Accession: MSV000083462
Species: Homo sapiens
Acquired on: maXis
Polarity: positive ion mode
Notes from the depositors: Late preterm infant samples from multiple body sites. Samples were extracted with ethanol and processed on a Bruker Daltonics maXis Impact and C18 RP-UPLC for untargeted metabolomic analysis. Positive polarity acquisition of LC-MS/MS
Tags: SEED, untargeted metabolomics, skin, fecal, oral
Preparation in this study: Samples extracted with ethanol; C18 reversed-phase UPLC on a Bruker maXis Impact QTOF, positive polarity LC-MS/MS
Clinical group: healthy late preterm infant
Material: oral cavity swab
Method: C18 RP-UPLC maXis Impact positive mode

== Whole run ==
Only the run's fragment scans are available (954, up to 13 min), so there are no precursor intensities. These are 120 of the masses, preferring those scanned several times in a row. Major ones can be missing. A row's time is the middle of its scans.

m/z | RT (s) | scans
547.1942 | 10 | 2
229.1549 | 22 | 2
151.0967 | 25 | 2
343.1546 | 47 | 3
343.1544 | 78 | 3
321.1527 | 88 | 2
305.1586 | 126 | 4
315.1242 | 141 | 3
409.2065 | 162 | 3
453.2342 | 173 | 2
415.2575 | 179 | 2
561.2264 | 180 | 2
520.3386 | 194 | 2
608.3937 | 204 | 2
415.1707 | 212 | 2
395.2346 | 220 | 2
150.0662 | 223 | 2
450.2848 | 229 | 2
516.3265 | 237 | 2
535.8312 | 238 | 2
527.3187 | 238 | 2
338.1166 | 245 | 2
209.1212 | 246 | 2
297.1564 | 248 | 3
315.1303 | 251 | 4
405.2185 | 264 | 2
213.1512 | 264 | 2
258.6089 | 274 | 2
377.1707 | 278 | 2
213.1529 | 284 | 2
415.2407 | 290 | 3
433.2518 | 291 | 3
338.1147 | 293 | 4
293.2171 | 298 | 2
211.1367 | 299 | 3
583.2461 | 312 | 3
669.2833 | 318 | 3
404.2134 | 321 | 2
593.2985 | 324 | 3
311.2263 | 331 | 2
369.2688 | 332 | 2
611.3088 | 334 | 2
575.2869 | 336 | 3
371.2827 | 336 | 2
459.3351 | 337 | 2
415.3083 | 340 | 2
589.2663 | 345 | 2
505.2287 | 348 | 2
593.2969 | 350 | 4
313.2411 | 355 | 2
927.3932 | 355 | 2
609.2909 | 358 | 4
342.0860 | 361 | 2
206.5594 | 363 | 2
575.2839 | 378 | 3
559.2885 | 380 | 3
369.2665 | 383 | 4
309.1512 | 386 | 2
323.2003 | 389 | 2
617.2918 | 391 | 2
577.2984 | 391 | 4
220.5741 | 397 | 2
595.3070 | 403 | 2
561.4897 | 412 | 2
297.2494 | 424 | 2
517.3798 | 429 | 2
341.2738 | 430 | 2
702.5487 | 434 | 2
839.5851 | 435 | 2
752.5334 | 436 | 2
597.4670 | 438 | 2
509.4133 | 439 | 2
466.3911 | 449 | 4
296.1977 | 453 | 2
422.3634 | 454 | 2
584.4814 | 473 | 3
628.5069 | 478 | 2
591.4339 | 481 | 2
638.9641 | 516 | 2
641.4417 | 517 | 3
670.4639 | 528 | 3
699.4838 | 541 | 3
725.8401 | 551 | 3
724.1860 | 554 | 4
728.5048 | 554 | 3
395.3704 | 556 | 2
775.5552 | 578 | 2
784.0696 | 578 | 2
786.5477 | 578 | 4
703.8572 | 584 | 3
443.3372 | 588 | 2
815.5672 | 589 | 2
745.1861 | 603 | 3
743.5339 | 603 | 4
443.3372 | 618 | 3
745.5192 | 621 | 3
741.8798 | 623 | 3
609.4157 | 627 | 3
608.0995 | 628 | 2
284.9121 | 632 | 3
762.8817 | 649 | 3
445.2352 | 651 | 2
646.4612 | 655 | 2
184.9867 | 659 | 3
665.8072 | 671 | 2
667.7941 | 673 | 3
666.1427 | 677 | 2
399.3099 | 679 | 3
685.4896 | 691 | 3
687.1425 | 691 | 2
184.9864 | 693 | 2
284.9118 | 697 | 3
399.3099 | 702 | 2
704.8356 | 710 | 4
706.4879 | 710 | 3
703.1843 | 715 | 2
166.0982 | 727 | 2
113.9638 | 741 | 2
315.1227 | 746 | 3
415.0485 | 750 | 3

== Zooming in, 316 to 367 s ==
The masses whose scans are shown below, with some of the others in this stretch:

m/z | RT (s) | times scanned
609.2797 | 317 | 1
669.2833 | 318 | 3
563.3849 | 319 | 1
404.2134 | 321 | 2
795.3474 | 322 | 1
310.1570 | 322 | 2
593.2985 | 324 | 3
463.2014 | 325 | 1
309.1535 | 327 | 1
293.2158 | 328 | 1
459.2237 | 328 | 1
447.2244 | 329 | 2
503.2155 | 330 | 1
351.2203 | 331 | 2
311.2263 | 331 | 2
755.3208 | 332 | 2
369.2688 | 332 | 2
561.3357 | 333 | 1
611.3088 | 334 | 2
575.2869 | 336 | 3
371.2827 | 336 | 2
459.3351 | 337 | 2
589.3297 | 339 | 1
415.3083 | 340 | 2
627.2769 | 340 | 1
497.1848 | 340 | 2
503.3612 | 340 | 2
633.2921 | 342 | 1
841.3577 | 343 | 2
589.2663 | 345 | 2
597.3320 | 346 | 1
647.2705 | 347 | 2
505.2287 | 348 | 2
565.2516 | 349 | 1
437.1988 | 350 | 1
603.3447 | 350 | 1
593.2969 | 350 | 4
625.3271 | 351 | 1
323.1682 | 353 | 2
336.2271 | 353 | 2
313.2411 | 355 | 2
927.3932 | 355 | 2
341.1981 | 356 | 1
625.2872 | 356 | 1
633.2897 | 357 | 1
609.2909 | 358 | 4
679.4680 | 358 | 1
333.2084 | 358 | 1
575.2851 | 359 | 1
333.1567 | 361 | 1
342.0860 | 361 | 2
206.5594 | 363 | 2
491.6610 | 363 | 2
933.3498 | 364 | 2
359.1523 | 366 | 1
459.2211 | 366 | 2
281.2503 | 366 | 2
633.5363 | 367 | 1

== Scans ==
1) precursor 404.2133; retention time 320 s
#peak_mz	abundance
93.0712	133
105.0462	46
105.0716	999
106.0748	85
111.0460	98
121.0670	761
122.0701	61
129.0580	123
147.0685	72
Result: C22H30NO6+; most likely C22H26O6 as [M+NH4]+. No structure assigned.
Assigned peaks:
93.0712: C7H9+
105.0716: C8H9+
111.0460: C6H7O2+
Candidates for C22H26O6 [M+NH4]+, with the chance of each:
47% Cc1ccc(C2OC3COC(c4ccc(C)cc4)OC3C(C(O)CO)O2)cc1
9% Cc1ccc(C2OCC(C(O)C(O)C3COC(c4ccc(C)cc4)O3)O2)cc1
4% Cc1ccccc1C1OC2COC(c3ccccc3C)OC2C(C(O)CO)O1
3% Cc1ccc(C2OCC(C3OC(c4ccc(C)cc4)OC3C(O)CO)O2)cc1
37% not listed

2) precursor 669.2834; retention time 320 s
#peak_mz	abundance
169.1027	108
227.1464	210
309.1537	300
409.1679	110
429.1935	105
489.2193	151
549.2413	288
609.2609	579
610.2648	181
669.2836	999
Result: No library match. Formula: undetermined. Neutral losses: C2H4O2 to 609.2609, C6H12O6 to 489.2193.

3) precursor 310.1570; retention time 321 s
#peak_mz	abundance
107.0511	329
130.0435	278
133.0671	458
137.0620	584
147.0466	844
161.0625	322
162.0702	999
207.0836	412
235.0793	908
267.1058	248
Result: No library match. Ranked ion formulas (unconfirmed): C15H24N3O2S+, score 0.09.

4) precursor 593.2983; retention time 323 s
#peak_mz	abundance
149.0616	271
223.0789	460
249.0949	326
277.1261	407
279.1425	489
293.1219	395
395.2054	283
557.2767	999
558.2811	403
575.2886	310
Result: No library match. Ranked ion formulas (unconfirmed): C28H49O11S+, score 0.47. Neutral losses: H2O to 575.2886, 2 H2O to 557.2767.

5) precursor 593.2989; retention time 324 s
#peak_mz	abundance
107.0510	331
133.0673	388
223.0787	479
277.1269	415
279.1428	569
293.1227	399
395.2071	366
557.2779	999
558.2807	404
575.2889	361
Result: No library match. Ranked ion formulas (unconfirmed): C28H49O11S+, score 0.51. Top candidate: [M+H]+ of C28H48O11S. Under C28H49O11S+: peaks explained: 575.2889 C28H47O10S+, 557.2779 C28H45O9S+, 223.0787 C12H15O2S+, 133.0673 C6H13OS+. Neutral losses: H2O to 575.2889, 2 H2O to 557.2779.

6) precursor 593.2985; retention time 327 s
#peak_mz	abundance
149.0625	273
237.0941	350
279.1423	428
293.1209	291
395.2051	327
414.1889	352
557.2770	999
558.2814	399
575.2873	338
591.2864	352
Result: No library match. Ranked ion formulas (unconfirmed): C28H49O11S+, score 0.50. Top candidate: [M+H]+ of C28H48O11S. Under C28H49O11S+: assigned product ions: 575.2873 C28H47O10S+, 557.2770 C28H45O9S+, 395.2051 C21H31O7+, 149.0625 C6H13O2S+. Neutral losses: H2O to 575.2873, 2 H2O to 557.2770.

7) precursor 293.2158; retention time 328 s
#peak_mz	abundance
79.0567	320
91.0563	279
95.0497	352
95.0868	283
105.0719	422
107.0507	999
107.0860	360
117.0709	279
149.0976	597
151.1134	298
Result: The ion is C18H29O3+.
Assigned peaks:
91.0563: C7H7+
95.0497: C6H7O+
95.0868: C7H11+
105.0719: C8H9+
107.0507: C7H7O+
107.0860: C8H11+
117.0709: C9H9+
149.0976: C10H13O+
151.1134: C10H15O+

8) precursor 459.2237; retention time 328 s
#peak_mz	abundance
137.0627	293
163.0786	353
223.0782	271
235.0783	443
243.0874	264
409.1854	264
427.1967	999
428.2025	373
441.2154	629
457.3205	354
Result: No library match. Ranked ion formulas (unconfirmed): C26H35O5S+, score 0.12. Neutral losses: H2O to 441.2154, CH4O to 427.1967.

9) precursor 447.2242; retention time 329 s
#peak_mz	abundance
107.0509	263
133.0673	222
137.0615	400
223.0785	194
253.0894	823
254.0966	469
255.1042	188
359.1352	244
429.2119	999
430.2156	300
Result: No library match. Ranked ion formulas (unconfirmed): C25H35O5S+, score 0.12. Neutral losses: H2O to 429.2119.

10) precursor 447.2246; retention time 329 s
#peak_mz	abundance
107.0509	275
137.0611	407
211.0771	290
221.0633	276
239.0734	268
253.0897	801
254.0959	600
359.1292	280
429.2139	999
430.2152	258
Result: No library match. Ranked ion formulas (unconfirmed): C25H35O5S+, score 0.11. Neutral losses: H2O to 429.2139.

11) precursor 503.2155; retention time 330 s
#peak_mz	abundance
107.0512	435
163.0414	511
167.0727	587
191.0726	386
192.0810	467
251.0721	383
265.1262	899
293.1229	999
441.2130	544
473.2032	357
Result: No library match. Formula: undetermined. Neutral losses: CH2O to 473.2032.

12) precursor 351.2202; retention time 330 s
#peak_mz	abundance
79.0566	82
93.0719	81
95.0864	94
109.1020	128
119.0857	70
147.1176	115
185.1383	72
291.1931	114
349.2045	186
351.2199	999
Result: Best ion formula, uncertain: C20H31O5+.

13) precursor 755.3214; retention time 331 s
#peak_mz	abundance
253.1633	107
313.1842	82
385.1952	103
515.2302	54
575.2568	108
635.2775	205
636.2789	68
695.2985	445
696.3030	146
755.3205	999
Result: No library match. Formula: undetermined. Neutral losses: C2H4O2 to 695.2985, C6H12O6 to 575.2568.

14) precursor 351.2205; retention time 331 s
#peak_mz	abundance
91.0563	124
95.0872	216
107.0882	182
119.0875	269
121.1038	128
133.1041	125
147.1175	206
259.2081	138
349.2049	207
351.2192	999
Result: The ion is C20H31O5+.
Assigned peaks:
91.0563: C7H7+
95.0872: C7H11+
119.0875: C9H11+
147.1175: C11H15+
259.2081: C18H27O+ (loss of C2H4O4)
351.2192: C20H31O5+ precursor

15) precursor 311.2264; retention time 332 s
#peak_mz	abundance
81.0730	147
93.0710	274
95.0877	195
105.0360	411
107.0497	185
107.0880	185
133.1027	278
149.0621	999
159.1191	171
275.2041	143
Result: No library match. Formula: undetermined. Neutral losses: 2 H2O to 275.2041. Small ions: 93.0710 C7H9+.

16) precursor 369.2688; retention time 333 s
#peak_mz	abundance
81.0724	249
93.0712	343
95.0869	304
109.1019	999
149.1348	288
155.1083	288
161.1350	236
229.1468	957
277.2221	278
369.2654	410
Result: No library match. Formula: undetermined. Small ions: 109.1019 C8H13+, 95.0869 C7H11+, 93.0712 C7H9+.

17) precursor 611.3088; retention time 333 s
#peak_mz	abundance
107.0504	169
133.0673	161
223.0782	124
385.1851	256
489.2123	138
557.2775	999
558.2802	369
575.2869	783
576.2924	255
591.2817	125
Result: Best ion formula, uncertain: C29H48NaO12+.
Assigned peaks:
107.0504: C7H7O+
223.0782: C15H11O2+

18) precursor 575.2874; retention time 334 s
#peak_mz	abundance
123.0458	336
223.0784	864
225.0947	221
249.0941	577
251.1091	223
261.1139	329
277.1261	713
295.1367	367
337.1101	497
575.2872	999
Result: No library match. Ranked ion formulas (unconfirmed): C31H43O10+, score 0.73. Top candidate: [M+H]+ of C31H42O10. Under C31H43O10+: assigned product ions: 337.1101 C13H21O10+, 261.1139 C15H17O4+, 251.1091 C17H15O2+, 249.0941 C17H13O2+, 225.0947 C8H17O7+, 223.0784 C15H11O2+, 123.0458 C7H7O2+.

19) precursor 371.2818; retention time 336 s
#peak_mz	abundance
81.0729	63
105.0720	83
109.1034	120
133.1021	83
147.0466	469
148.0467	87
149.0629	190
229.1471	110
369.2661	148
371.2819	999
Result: Best ion formula, uncertain: C21H39O5+. This scan alone may not settle the call.

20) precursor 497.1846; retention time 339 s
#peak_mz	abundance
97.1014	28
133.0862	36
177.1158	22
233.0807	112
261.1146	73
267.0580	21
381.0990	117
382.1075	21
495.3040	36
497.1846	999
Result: C25H30NaO9+; most likely C25H30O9 as [M+Na]+. No structure assigned. Likely class: Benzene and substituted derivatives. This scan alone may not settle the call.
Assigned peaks:
97.1014: C7H13+
133.0862: C6H13O3+
261.1146: C15H17O4+
381.0990: C19H18NaO7+
497.1846: C25H30NaO9+ precursor

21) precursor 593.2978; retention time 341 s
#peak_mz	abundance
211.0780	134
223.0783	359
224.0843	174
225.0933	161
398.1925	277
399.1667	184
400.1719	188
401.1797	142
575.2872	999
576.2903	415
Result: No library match. Ranked ion formulas (unconfirmed): C31H45O11+, score 0.80; C32H41N4O7+, score 0.08. Top candidate: [M+H]+ of C31H44O11. Under C31H45O11+: peaks explained: 575.2872 C31H43O10+, 401.1797 C19H29O9+, 399.1667 C19H27O9+, 225.0933 C15H13O2+, 223.0783 C15H11O2+, 211.0780 C14H11O2+. Neutral losses: H2O to 575.2872.

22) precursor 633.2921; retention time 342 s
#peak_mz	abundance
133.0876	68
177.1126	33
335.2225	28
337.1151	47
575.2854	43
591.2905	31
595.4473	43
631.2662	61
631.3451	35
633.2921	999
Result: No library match. Formula: undetermined.

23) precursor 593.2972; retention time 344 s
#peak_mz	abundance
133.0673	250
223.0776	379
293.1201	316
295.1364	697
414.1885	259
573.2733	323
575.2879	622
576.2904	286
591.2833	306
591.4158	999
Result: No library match. Formula: undetermined. Neutral losses: H2O to 575.2879.

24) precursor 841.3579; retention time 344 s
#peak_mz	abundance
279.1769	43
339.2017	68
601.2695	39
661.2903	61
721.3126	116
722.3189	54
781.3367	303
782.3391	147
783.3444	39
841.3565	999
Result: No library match. Formula: undetermined. Neutral losses: C2H4O2 to 781.3367, C6H12O6 to 661.2903.

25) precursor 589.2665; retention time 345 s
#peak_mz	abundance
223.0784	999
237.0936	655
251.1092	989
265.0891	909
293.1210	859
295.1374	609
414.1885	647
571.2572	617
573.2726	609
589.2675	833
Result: Possibly a dimer of the ion at 295.1374. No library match. Ranked ion formulas (unconfirmed): C31H41O11+, score 0.64; C28H45O11S+, score 0.17; C32H37N4O7+, score 0.09. Top candidate: [M+H]+ of C31H40O11. Under C31H41O11+: fragment formulas: 571.2572 C31H39O10+, 295.1374 C12H23O8+, 251.1092 C17H15O2+, 237.0936 C16H13O2+, 223.0784 C15H11O2+. Neutral losses: H2O to 571.2572.

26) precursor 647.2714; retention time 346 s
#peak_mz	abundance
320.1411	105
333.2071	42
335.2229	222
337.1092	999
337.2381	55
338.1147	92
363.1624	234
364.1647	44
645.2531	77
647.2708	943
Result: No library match. Ranked ion formulas (unconfirmed): C33H43O13+, score 0.30.

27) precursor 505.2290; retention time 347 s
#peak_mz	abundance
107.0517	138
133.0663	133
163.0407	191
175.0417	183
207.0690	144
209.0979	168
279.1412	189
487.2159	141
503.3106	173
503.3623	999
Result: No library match. Formula: undetermined. Neutral losses: H2O to 487.2159.

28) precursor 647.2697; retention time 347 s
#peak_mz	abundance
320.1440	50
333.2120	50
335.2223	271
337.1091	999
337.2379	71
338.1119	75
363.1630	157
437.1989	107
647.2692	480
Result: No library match. Formula: undetermined.

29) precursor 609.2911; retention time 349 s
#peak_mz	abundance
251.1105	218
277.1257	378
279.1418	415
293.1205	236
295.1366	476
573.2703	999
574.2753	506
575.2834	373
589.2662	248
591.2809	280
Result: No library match. Ranked ion formulas (unconfirmed): C31H45O12+, score 0.78. Top candidate: [M+H]+ of C31H44O12. Under C31H45O12+: fragment formulas: 591.2809 C31H43O11+, 573.2703 C31H41O10+, 279.1418 C12H23O7+, 251.1105 C10H19O7+. Neutral losses: H2O to 591.2809, 2 H2O to 573.2703.

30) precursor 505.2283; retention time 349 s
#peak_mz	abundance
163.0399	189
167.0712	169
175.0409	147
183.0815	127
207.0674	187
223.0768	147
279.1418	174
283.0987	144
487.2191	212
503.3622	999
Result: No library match. Formula: undetermined. Neutral losses: H2O to 487.2191.

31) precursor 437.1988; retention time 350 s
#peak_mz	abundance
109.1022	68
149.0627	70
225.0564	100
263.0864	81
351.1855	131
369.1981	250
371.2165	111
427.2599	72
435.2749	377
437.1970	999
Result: Best ion formula, uncertain: C24H30NaO6+. This scan alone may not settle the call.

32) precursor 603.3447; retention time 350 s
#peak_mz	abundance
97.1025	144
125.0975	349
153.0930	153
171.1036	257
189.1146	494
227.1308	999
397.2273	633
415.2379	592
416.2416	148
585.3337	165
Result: Best ion formula, uncertain: C30H51O12+.
Assigned peaks:
97.1025: C7H13+
125.0975: C8H13O+
153.0930: C9H13O2+
171.1036: C9H15O3+
189.1146: C9H17O4+
227.1308: C12H19O4+
397.2273: C21H33O7+
415.2379: C21H35O8+
585.3337: C30H49O11+ (loss of H2O)

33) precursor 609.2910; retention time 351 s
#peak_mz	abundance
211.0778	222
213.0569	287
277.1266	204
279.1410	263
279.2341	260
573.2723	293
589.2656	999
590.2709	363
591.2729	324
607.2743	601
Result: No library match. Ranked ion formulas (unconfirmed): C31H45O12+, score 0.29. Neutral losses: 2 H2O to 573.2723.

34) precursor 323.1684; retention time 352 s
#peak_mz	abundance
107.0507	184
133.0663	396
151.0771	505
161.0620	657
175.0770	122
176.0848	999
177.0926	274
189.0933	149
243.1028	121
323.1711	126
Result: Best ion formula, uncertain: C21H23O3+. This scan alone may not settle the call.
Assigned peaks:
107.0507: C7H7O+
133.0663: C9H9O+
151.0771: C9H11O2+
175.0770: C11H11O2+
177.0926: C11H13O2+
189.0933: C12H13O2+
243.1028: C15H15O3+ (loss of C6H8)

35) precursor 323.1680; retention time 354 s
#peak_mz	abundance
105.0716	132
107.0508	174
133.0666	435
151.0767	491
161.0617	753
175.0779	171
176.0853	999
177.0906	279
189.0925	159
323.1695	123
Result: Best ion formula, uncertain: C21H23O3+. This scan alone may not settle the call.
Assigned peaks:
105.0716: C8H9+
107.0508: C7H7O+
133.0666: C9H9O+
151.0767: C9H11O2+
161.0617: C10H9O2+
189.0925: C12H13O2+

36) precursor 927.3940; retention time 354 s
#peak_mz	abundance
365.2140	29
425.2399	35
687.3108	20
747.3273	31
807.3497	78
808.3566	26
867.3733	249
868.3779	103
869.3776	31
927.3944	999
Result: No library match. Formula: undetermined. Neutral losses: C2H4O2 to 867.3733, C6H12O6 to 747.3273.

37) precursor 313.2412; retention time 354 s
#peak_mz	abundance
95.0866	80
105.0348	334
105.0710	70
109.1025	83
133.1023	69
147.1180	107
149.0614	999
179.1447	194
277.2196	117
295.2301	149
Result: The ion is C18H33O4+. This scan alone may not settle the call.
Assigned peaks:
95.0866: C7H11+
105.0348: C7H5O+
105.0710: C8H9+
109.1025: C8H13+
133.1023: C10H13+
147.1180: C11H15+
149.0614: C9H9O2+
179.1447: C12H19O+
277.2196: C18H29O2+ (loss of 2 H2O)
295.2301: C18H31O3+ (loss of H2O)

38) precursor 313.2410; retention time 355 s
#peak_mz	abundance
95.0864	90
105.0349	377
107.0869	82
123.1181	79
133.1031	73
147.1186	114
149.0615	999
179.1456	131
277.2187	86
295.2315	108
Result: The ion is C18H33O4+. This scan alone may not settle the call.
Assigned peaks:
95.0864: C7H11+
105.0349: C7H5O+
107.0869: C8H11+
123.1181: C9H15+
133.1031: C10H13+
147.1186: C11H15+
149.0615: C9H9O2+
277.2187: C18H29O2+ (loss of 2 H2O)

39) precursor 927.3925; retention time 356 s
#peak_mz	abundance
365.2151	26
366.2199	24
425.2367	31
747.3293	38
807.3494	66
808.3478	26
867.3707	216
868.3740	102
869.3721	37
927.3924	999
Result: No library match. Formula: undetermined. Neutral losses: C2H4O2 to 867.3707, C6H12O6 to 747.3293.

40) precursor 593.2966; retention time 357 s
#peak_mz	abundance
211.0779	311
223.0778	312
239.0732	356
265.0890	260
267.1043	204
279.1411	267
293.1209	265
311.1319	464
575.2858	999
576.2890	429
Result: Best ion formula, uncertain: C38H41O6+. This scan alone may not settle the call.
Assigned peaks:
211.0779: C14H11O2+
223.0778: C15H11O2+
239.0732: C15H11O3+
265.0890: C17H13O3+
267.1043: C17H15O3+
279.1411: C19H19O2+
293.1209: C19H17O3+
311.1319: C19H19O4+
575.2858: C38H39O5+ (loss of H2O)

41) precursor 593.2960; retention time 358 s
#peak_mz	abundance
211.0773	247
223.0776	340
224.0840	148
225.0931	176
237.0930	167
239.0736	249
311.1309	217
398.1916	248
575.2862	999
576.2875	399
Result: Best ion formula, uncertain: C38H41O6+. This scan alone may not settle the call.
Assigned peaks:
211.0773: C14H11O2+
223.0776: C15H11O2+
225.0931: C15H13O2+
237.0930: C16H13O2+
311.1309: C19H19O4+
575.2862: C38H39O5+ (loss of H2O)

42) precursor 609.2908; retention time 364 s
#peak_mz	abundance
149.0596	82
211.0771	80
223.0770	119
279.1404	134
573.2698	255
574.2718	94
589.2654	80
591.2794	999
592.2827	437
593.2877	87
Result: Best ion formula, uncertain: C29H46NaO12+.
Assigned peaks:
149.0596: C9H9O2+
211.0771: C14H11O2+
223.0770: C15H11O2+
279.1404: C19H19O2+
591.2794: C29H44NaO11+ (loss of H2O)

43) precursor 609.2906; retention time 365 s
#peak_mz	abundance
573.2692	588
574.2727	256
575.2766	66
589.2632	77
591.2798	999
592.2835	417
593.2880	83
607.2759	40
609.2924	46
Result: Best ion formula, uncertain: C29H46NaO12+.
Assigned peaks:
591.2798: C29H44NaO11+ (loss of H2O)
609.2924: C29H46NaO12+ precursor

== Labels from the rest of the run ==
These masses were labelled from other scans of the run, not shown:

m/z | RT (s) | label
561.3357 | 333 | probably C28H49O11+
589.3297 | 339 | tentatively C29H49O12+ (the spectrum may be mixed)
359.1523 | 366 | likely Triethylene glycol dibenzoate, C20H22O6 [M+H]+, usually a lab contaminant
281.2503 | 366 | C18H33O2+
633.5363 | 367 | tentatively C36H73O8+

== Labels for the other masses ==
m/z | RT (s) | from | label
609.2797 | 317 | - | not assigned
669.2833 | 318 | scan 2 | not assigned
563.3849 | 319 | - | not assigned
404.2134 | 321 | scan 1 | probably C22H26O6 [M+NH4]+
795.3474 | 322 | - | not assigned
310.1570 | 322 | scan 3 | not assigned
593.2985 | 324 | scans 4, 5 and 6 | not assigned
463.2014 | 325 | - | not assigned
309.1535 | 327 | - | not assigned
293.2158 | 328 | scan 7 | C18H29O3+
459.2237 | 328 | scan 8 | not assigned
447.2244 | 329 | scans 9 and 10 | not assigned
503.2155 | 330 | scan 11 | not assigned
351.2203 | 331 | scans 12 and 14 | tentatively C20H31O5+
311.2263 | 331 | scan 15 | not assigned
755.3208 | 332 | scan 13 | not assigned
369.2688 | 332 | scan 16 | not assigned
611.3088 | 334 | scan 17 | tentatively C29H48NaO12+
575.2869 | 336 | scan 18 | not assigned
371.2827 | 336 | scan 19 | tentatively C21H39O5+
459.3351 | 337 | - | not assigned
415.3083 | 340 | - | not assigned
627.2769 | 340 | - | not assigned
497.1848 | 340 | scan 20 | probably C25H30O9 [M+Na]+
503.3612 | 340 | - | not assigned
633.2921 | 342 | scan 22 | not assigned
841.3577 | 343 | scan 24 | not assigned
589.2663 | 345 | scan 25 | not assigned
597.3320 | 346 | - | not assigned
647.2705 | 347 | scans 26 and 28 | not assigned
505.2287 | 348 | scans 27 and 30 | not assigned
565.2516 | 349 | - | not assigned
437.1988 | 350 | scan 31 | tentatively C24H30NaO6+
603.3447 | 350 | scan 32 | tentatively C30H51O12+
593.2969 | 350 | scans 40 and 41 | tentatively C38H41O6+
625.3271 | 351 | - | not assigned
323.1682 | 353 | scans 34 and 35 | tentatively C21H23O3+
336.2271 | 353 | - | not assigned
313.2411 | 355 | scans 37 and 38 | probably C18H33O4+
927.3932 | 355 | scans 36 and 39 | not assigned
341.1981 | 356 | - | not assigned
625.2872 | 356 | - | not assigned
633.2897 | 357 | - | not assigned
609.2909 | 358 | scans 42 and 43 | tentatively C29H46NaO12+
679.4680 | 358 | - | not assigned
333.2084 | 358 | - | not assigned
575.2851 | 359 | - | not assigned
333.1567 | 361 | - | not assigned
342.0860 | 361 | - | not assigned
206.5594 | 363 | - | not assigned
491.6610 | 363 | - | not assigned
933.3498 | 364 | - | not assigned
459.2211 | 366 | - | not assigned